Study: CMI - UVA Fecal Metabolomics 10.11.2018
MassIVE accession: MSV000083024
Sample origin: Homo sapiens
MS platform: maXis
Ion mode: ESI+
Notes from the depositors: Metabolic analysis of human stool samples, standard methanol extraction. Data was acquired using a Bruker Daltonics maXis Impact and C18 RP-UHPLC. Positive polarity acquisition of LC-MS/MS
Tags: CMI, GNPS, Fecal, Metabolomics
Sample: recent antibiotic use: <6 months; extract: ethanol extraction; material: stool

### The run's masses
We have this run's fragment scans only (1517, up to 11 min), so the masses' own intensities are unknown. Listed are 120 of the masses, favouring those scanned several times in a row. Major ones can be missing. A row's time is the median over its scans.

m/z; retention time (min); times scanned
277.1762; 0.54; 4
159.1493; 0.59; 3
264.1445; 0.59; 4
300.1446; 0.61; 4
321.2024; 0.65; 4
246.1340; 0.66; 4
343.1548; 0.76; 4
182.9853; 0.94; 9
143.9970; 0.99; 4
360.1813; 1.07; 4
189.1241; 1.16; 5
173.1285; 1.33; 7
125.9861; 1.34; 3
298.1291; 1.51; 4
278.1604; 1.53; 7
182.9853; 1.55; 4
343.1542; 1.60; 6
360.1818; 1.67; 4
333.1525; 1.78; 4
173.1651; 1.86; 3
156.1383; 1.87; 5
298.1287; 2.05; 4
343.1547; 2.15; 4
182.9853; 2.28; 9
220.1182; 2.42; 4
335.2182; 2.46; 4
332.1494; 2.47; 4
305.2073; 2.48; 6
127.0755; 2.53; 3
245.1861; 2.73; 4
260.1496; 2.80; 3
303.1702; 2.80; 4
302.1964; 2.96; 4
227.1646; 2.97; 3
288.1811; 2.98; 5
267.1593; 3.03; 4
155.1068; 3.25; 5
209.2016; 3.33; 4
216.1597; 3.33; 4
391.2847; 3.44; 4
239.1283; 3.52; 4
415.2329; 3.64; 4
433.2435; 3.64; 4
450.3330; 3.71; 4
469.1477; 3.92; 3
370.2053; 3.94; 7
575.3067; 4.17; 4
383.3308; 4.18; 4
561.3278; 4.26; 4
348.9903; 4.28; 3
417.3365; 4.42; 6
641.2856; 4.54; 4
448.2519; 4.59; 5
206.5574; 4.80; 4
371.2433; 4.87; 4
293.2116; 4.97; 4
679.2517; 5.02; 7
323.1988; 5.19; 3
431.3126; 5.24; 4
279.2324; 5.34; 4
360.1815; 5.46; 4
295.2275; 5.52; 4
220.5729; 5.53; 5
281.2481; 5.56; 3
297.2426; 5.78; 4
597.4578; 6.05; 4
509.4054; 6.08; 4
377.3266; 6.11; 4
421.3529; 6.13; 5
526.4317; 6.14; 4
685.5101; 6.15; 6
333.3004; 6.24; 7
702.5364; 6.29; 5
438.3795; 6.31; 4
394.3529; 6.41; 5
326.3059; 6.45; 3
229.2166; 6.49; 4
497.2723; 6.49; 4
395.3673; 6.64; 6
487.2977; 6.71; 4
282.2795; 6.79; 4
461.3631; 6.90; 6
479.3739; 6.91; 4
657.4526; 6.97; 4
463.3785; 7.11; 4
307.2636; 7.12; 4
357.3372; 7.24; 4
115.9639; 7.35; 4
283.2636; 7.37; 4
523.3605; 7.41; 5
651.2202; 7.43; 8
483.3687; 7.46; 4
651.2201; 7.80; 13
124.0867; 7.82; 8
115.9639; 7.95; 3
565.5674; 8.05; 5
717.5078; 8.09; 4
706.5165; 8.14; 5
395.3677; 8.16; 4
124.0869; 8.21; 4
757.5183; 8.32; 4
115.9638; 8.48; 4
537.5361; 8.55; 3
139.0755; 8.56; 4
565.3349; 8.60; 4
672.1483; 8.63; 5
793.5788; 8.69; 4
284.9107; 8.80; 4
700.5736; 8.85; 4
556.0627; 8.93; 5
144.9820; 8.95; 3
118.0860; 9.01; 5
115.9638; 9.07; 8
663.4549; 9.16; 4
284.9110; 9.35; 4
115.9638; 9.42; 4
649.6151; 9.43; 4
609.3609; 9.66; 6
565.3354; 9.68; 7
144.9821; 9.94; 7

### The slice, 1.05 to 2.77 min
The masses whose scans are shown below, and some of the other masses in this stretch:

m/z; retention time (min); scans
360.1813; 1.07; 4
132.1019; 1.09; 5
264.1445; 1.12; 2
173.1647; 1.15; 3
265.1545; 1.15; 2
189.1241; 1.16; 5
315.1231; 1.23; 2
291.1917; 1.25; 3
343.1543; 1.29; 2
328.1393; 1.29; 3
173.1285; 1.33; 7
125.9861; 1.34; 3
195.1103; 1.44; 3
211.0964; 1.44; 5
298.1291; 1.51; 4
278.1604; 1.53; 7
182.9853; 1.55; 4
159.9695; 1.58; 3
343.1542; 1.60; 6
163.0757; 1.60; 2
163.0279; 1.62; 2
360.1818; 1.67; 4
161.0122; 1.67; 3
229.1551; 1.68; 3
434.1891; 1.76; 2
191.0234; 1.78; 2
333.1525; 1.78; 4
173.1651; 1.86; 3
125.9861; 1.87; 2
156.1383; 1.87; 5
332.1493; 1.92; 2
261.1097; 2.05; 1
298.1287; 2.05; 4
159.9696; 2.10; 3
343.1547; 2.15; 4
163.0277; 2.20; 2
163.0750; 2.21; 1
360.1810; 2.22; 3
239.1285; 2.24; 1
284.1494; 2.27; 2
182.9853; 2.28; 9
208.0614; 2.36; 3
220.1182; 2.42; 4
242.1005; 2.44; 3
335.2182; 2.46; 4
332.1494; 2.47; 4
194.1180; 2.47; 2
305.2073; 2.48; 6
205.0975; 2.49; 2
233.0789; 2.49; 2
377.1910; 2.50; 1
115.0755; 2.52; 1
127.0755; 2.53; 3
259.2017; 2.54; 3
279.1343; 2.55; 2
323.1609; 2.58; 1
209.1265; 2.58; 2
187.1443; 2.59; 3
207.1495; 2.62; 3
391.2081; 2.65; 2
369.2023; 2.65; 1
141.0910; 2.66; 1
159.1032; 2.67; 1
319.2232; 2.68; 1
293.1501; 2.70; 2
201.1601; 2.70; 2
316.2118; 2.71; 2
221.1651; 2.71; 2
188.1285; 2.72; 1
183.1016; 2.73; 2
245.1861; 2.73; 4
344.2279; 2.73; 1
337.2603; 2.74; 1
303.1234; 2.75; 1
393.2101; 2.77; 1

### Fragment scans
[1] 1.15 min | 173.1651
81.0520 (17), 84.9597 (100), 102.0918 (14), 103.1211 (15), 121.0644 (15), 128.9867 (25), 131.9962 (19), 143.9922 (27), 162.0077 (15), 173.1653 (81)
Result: The ion is C9H21N2O+. A better scan would help confirm this. Some main peaks are unassigned, so the spectrum may be mixed.

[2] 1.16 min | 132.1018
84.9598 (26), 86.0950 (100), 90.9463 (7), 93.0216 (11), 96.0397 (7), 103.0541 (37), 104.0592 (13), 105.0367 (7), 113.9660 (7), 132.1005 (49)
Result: The ion is C6H14NO2+. A better scan would help confirm this.

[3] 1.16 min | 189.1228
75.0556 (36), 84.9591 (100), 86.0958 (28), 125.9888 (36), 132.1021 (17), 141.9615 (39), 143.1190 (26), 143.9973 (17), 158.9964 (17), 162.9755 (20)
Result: The ion is C8H17N2O3+. A better scan would help confirm this. Some main peaks are unassigned, so the spectrum may be mixed.

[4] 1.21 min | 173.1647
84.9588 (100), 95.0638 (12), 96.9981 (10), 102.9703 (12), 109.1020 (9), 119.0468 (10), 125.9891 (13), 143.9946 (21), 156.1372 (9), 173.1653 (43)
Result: Ion formula probably C9H21N2O+. A better scan would help confirm this. Some main peaks are unassigned, so the spectrum may be mixed.

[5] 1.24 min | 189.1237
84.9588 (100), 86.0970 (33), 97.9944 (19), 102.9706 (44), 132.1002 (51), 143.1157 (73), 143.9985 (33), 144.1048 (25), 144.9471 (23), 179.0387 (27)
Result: Likely formula C8H16N2O3 ([M+H]+, ion C8H17N2O3+). Some main peaks are unassigned, so the spectrum may be mixed.

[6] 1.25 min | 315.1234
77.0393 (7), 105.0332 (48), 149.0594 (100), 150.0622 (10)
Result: [M+H]+ of C18H18O5, probably Diethylene glycol dibenzoate, O=C(OCCOCCOC(=O)c1ccccc1)c1ccccc1. A better scan would help confirm this. (p = 0.87).
Annotated peaks: m/z 77.0393 C6H5+ phenyl; m/z 105.0332 C7H5O+ benzoyl; m/z 149.0594 C9H9O2+ (*CCOC(=O)c1ccccc1)
Candidates for C18H18O5 [M+H]+, with the chance of each: Diethylene glycol dibenzoate, O=C(OCCOCCOC(=O)c1ccccc1)c1ccccc1 0.87; something else 0.13

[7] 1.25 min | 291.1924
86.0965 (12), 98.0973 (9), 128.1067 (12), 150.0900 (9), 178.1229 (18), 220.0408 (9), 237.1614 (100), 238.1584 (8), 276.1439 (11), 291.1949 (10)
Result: Ion formula probably C13H27N2O5+. A better scan would help confirm this.

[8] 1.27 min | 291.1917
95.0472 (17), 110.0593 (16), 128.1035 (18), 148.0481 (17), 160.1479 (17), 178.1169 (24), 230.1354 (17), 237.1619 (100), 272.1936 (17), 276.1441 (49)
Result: The ion is C13H27N2O5+. A better scan would help confirm this. Some main peaks are unassigned, so the spectrum may be mixed.

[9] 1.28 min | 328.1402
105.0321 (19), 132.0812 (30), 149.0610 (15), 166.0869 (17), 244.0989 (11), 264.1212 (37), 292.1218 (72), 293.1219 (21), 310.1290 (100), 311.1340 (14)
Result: Ion formula probably C15H22NO7+. (p = 0.55).
Annotated peaks: m/z 132.0812 C9H10N+; m/z 166.0869 C9H12NO2+; m/z 310.1290 C15H20NO6+

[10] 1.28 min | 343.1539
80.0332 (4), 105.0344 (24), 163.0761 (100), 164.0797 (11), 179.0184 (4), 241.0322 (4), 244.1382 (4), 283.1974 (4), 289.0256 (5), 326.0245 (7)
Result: [M+H]+ of C20H22O5; a weak lead is Di(propylene glycol) dibenzoate, CC(COCC(C)OC(=O)c1ccccc1)OC(=O)c1ccccc1 or something close to it. A better scan would help confirm this. (p = 0.67).
Annotated peaks: m/z 105.0344 C7H5O+; m/z 163.0761 C10H11O2+
Candidates for C20H22O5 [M+H]+, with the chance of each: Di(propylene glycol) dibenzoate, CC(COCC(C)OC(=O)c1ccccc1)OC(=O)c1ccccc1 0.40; 2-(2-benzoyloxypropoxy)propyl benzoate, CC(COC(=O)c1ccccc1)OCC(C)OC(=O)c1ccccc1 0.20; 3-(3-benzoyloxypropoxy)propyl benzoate, O=C(OCCCOCCCOC(=O)c1ccccc1)c1ccccc1 0.09; something else 0.31

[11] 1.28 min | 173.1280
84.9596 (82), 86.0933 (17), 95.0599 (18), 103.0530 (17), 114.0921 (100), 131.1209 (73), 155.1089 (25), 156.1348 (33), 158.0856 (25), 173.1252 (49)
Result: The ion is C8H17N2O2+. A better scan would help confirm this. Some main peaks are unassigned, so the spectrum may be mixed.

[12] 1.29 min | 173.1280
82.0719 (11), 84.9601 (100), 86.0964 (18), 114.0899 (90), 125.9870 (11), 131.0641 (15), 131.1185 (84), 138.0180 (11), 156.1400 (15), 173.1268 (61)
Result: Low-mass fragments fit 86.0964 C5H12N+. Commonly read as 86.0964 (leucine or isoleucine immonium), though other structures fit.

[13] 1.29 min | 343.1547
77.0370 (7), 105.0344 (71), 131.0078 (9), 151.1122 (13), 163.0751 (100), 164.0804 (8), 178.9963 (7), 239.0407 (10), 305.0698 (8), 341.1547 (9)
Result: [M+H]+ of C20H22O5; probably Di(propylene glycol) dibenzoate, CC(COCC(C)OC(=O)c1ccccc1)OC(=O)c1ccccc1 or a near isomer. (p = 0.72).
Annotated peaks: m/z 105.0344 C7H5O+; m/z 151.1122 C10H15O+; m/z 163.0751 C10H11O2+
Candidates for C20H22O5 [M+H]+, with the chance of each: Di(propylene glycol) dibenzoate, CC(COCC(C)OC(=O)c1ccccc1)OC(=O)c1ccccc1 0.45; 2-(2-benzoyloxypropoxy)propyl benzoate, CC(COC(=O)c1ccccc1)OCC(C)OC(=O)c1ccccc1 0.23; 3-(3-benzoyloxypropoxy)propyl benzoate, O=C(OCCCOCCCOC(=O)c1ccccc1)c1ccccc1 0.10; something else 0.22

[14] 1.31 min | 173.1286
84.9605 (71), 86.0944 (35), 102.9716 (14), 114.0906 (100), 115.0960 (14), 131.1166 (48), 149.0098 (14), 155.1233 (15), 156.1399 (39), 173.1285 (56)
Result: Likely formula C8H16N2O2 ([M+H]+, ion C8H17N2O2+). Some main peaks are unassigned, so the spectrum may be mixed.

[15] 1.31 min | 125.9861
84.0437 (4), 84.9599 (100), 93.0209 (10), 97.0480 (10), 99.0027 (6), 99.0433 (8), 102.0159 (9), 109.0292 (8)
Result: Reads as inorganic or metal-containing ion. (p = 0.80)

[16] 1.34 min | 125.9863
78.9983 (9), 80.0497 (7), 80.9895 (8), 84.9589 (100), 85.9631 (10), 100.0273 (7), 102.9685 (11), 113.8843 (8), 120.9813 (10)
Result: Probably not a sample metabolite as such: calcium adduct ion, CaC3H4NO2+. (p = 0.65)

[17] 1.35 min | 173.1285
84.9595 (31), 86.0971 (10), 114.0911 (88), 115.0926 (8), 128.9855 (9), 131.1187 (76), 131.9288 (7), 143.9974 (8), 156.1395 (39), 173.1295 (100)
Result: Likely formula C8H16N2O2 ([M+H]+, ion C8H17N2O2+). (p = 0.86).
Annotated peaks: m/z 86.0971 C5H12N+; m/z 114.0911 C6H12NO+; m/z 131.1187 C6H15N2O+; m/z 173.1295 C8H17N2O2+ precursor
Candidates for C8H16N2O2 [M+H]+, with the chance of each: N-(4-acetamidobutyl)acetamide, CC(=O)NCCCCNC(C)=O 0.20; something else 0.80

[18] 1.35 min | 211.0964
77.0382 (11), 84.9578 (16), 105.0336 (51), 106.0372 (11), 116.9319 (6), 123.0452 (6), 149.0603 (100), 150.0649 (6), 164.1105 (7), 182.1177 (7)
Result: Likely formula C11H14O4 ([M+H]+, ion C11H15O4+). (p = 0.84).
Annotated peaks: m/z 77.0382 C6H5+; m/z 105.0336 C7H5O+; m/z 149.0603 C9H9O2+
Candidates for C11H14O4 [M+H]+, with the chance of each: 2-(2-Hydroxyethoxy)ethyl benzoate, O=C(OCCOCCO)c1ccccc1 0.39; 2-(methoxymethoxy)ethyl benzoate, COCOCCOC(=O)c1ccccc1 0.04; something else 0.57

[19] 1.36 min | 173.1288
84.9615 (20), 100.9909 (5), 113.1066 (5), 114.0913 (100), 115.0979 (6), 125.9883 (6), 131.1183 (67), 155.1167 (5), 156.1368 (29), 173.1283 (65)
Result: Likely formula C8H16N2O2 ([M+H]+, ion C8H17N2O2+). A better scan would help confirm this. (p = 0.88).
Annotated peaks: m/z 113.1066 C6H13N2+; m/z 114.0913 C6H12NO+; m/z 131.1183 C6H15N2O+; m/z 173.1283 C8H17N2O2+ precursor
Candidates for C8H16N2O2 [M+H]+, with the chance of each: N-(4-acetamidobutyl)acetamide, CC(=O)NCCCCNC(C)=O 0.25; something else 0.75

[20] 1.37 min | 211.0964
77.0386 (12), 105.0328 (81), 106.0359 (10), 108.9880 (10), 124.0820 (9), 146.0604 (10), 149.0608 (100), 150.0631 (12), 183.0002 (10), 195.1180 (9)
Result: The ion is C11H15O4+. A better scan would help confirm this.

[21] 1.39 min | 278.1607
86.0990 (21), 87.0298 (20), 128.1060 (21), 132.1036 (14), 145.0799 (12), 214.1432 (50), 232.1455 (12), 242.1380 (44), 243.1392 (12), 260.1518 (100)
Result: The ion is C12H24NO6+. A better scan would help confirm this.

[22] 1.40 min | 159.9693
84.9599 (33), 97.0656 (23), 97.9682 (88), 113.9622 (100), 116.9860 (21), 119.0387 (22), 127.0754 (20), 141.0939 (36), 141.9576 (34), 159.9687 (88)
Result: Losses from the precursor: H2O to 141.9576.

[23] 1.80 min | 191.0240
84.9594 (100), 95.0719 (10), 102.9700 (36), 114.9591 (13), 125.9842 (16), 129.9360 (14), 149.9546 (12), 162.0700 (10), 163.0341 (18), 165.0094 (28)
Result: Reads as inorganic or metal-containing ion. (p = 0.65)

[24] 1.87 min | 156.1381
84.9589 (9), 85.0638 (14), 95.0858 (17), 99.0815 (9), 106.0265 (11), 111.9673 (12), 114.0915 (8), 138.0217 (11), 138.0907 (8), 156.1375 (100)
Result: Ion formula probably C9H18NO+. A better scan would help confirm this.

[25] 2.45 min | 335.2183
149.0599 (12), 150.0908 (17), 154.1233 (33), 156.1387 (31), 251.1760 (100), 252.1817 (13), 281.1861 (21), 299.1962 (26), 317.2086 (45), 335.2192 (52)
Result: Likely formula C15H30N2O6 ([M+H]+, ion C15H31N2O6+). (p = 0.76).
Annotated peaks: m/z 149.0599 C9H9O2+; m/z 150.0908 C9H12NO+; m/z 154.1233 C9H16NO+; m/z 156.1387 C9H18NO+; m/z 251.1760 C14H23N2O2+; m/z 281.1861 C15H25N2O3+; m/z 299.1962 C15H27N2O4+; m/z 335.2192 C15H31N2O6+ precursor

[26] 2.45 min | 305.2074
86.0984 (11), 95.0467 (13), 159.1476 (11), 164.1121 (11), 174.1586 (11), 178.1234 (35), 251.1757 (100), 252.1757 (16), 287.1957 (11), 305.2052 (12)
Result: Ion formula probably C14H29N2O5+. (p = 0.55).
Annotated peaks: m/z 178.1234 C11H16NO+; m/z 251.1757 C14H23N2O2+; m/z 287.1957 C14H27N2O4+; m/z 305.2052 C14H29N2O5+ precursor

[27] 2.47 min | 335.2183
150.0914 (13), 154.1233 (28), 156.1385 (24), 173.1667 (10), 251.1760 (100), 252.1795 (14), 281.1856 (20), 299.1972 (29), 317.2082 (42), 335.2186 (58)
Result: Likely formula C15H30N2O6 ([M+H]+, ion C15H31N2O6+). (p = 0.76).
Annotated peaks: m/z 150.0914 C9H12NO+; m/z 154.1233 C9H16NO+; m/z 156.1385 C9H18NO+; m/z 251.1760 C14H23N2O2+; m/z 281.1856 C15H25N2O3+; m/z 299.1972 C15H27N2O4+; m/z 335.2186 C15H31N2O6+ precursor

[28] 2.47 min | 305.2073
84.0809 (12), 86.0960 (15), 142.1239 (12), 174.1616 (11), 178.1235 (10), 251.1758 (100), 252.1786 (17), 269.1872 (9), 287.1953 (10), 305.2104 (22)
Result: Ion formula probably C14H29N2O5+. (p = 0.68).
Annotated peaks: m/z 84.0809 C5H10N+; m/z 86.0960 C5H12N+; m/z 178.1235 C11H16NO+; m/z 251.1758 C14H23N2O2+; m/z 305.2104 C14H29N2O5+ precursor

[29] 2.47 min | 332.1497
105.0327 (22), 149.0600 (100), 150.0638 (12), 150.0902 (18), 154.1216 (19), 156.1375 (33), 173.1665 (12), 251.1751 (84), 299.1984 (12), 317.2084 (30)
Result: The ion is C18H22NO5+.

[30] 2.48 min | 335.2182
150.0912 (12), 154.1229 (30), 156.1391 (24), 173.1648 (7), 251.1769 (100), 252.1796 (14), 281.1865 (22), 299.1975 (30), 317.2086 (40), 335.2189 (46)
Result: Likely formula C15H30N2O6 ([M+H]+, ion C15H31N2O6+).

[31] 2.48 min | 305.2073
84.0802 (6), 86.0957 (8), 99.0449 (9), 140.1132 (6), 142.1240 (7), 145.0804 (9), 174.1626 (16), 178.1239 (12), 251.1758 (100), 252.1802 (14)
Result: Ion formula probably C14H29N2O5+. Another ion of the same compound would help confirm this. (p = 0.59).
Annotated peaks: m/z 84.0802 C5H10N+; m/z 86.0957 C5H12N+; m/z 99.0449 C5H7O2+; m/z 251.1758 C14H23N2O2+

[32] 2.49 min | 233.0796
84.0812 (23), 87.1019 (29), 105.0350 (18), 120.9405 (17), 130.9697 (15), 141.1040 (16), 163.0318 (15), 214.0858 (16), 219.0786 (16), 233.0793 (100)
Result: Low-mass fragments fit 84.0812 C5H10N+. Commonly read as 84.0812 (lysine or pipecolate immonium), though other structures fit.

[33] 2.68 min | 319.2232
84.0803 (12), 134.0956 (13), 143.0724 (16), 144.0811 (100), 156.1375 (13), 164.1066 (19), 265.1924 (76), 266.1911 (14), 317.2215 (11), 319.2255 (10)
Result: Low-mass fragments fit 84.0803 C5H10N+.

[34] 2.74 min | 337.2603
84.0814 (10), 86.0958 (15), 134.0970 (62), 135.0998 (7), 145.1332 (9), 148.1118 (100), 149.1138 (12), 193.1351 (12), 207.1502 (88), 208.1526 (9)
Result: Low-mass fragments fit 148.1118 C10H14N+, 145.1332 C7H17N2O+.

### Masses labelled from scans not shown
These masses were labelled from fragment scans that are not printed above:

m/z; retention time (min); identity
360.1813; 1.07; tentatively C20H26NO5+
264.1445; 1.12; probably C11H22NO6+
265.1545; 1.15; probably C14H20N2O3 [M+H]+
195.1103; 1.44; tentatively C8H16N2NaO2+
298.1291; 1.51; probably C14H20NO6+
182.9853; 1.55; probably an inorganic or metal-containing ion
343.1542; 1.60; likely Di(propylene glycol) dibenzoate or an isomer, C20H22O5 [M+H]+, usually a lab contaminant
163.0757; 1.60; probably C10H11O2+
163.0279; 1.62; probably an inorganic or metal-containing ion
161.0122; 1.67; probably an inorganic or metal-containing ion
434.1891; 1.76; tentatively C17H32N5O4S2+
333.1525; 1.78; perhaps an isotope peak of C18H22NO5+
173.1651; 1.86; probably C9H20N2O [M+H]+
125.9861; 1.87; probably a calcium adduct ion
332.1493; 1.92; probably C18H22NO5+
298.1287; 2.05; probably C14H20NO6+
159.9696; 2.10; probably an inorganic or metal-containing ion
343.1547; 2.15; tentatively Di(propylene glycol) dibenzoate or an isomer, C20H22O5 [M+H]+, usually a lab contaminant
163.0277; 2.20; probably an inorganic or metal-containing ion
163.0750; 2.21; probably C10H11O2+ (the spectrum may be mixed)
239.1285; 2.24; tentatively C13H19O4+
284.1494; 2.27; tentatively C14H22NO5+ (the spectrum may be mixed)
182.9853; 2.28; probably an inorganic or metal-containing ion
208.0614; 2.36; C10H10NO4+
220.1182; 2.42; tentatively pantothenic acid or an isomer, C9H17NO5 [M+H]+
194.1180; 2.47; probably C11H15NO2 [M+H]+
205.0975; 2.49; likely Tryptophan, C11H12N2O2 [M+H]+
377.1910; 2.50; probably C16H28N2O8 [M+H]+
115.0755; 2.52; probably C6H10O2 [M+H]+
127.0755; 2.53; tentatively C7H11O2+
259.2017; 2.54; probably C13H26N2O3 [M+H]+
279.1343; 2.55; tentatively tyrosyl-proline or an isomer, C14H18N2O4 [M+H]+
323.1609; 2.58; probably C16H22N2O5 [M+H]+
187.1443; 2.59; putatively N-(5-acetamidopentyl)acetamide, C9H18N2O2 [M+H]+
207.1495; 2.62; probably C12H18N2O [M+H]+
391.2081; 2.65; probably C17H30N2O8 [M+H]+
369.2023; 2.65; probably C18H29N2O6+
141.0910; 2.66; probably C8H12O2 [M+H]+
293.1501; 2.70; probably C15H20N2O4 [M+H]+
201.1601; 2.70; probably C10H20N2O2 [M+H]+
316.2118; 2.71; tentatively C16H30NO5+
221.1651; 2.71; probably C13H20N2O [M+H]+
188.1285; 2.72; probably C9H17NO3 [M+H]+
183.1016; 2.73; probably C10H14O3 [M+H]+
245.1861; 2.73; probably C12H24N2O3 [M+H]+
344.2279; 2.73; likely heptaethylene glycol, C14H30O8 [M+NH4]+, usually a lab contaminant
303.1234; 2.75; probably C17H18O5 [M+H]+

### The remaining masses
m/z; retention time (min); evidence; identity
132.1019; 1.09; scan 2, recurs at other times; probably C6H14NO2+ (perhaps background, or a peak's tail)
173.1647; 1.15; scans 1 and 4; probably C9H21N2O+ (the spectrum may be mixed)
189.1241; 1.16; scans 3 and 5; probably C8H16N2O3 [M+H]+ (the spectrum may be mixed)
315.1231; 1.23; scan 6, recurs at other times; likely Diethylene glycol dibenzoate, C18H18O5 [M+H]+, usually a lab contaminant (perhaps background, or a peak's tail)
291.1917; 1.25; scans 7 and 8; tentatively C13H27N2O5+
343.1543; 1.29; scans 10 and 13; likely Di(propylene glycol) dibenzoate or an isomer, C20H22O5 [M+H]+, usually a lab contaminant
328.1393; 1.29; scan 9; tentatively C15H22NO7+
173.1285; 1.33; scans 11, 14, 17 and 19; probably C8H16N2O2 [M+H]+ (the spectrum may be mixed)
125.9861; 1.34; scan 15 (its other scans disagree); probably an inorganic or metal-containing ion
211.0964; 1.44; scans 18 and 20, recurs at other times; probably C11H14O4 [M+H]+ (perhaps background, or a peak's tail)
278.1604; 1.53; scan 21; probably C12H24NO6+
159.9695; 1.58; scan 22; unlabelled
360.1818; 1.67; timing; probably [M+NH4]+ of the molecule that gives 343.1542 (likely Di(propylene glycol) dibenzoate or an isomer), usually a lab contaminant
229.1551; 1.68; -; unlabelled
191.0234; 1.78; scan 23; probably an inorganic or metal-containing ion
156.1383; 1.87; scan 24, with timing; probably [M+H-NH3]+ of the molecule that gives 173.1651 (C9H20N2O)
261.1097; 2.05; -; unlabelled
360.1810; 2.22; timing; probably [M+NH4]+ of the molecule that gives 343.1547 (tentatively Di(propylene glycol) dibenzoate or an isomer), usually a lab contaminant
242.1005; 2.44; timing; probably [M+Na]+ of the molecule that gives 220.1182 (tentatively pantothenic acid or an isomer)
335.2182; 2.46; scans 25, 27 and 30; probably C15H30N2O6 [M+H]+
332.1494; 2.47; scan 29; probably C18H22NO5+
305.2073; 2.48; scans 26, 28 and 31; tentatively C14H29N2O5+
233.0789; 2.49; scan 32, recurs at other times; unlabelled (perhaps background, or a peak's tail)
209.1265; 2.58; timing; probably [M+Na]+ of the molecule that gives 187.1443 (putatively N-(5-acetamidopentyl)acetamide)
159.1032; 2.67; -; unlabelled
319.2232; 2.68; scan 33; unlabelled
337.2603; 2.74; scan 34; unlabelled
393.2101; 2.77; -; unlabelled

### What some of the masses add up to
- At 1.60 min, 2 masses probably come from one molecule, likely Di(propylene glycol) dibenzoate or an isomer (C20H22O5), usually a lab contaminant: 343.1542 [M+H]+ and 360.1818 [M+NH4]+.
- At 1.86 min, 2 masses probably come from one molecule, C9H20N2O: 173.1651 [M+H]+ and 156.1383 [M+H-NH3]+.
- At 2.15 min, 2 masses probably come from one molecule, tentatively Di(propylene glycol) dibenzoate or an isomer (C20H22O5), usually a lab contaminant: 343.1547 [M+H]+ and 360.1810 [M+NH4]+.
- At 2.42 min, 2 masses probably come from one molecule, tentatively pantothenic acid or an isomer (C9H17NO5): 220.1182 [M+H]+ and 242.1005 [M+Na]+.
- At 2.59 min, 2 masses probably come from one molecule, putatively N-(5-acetamidopentyl)acetamide (C9H18N2O2): 187.1443 [M+H]+ and 209.1265 [M+Na]+.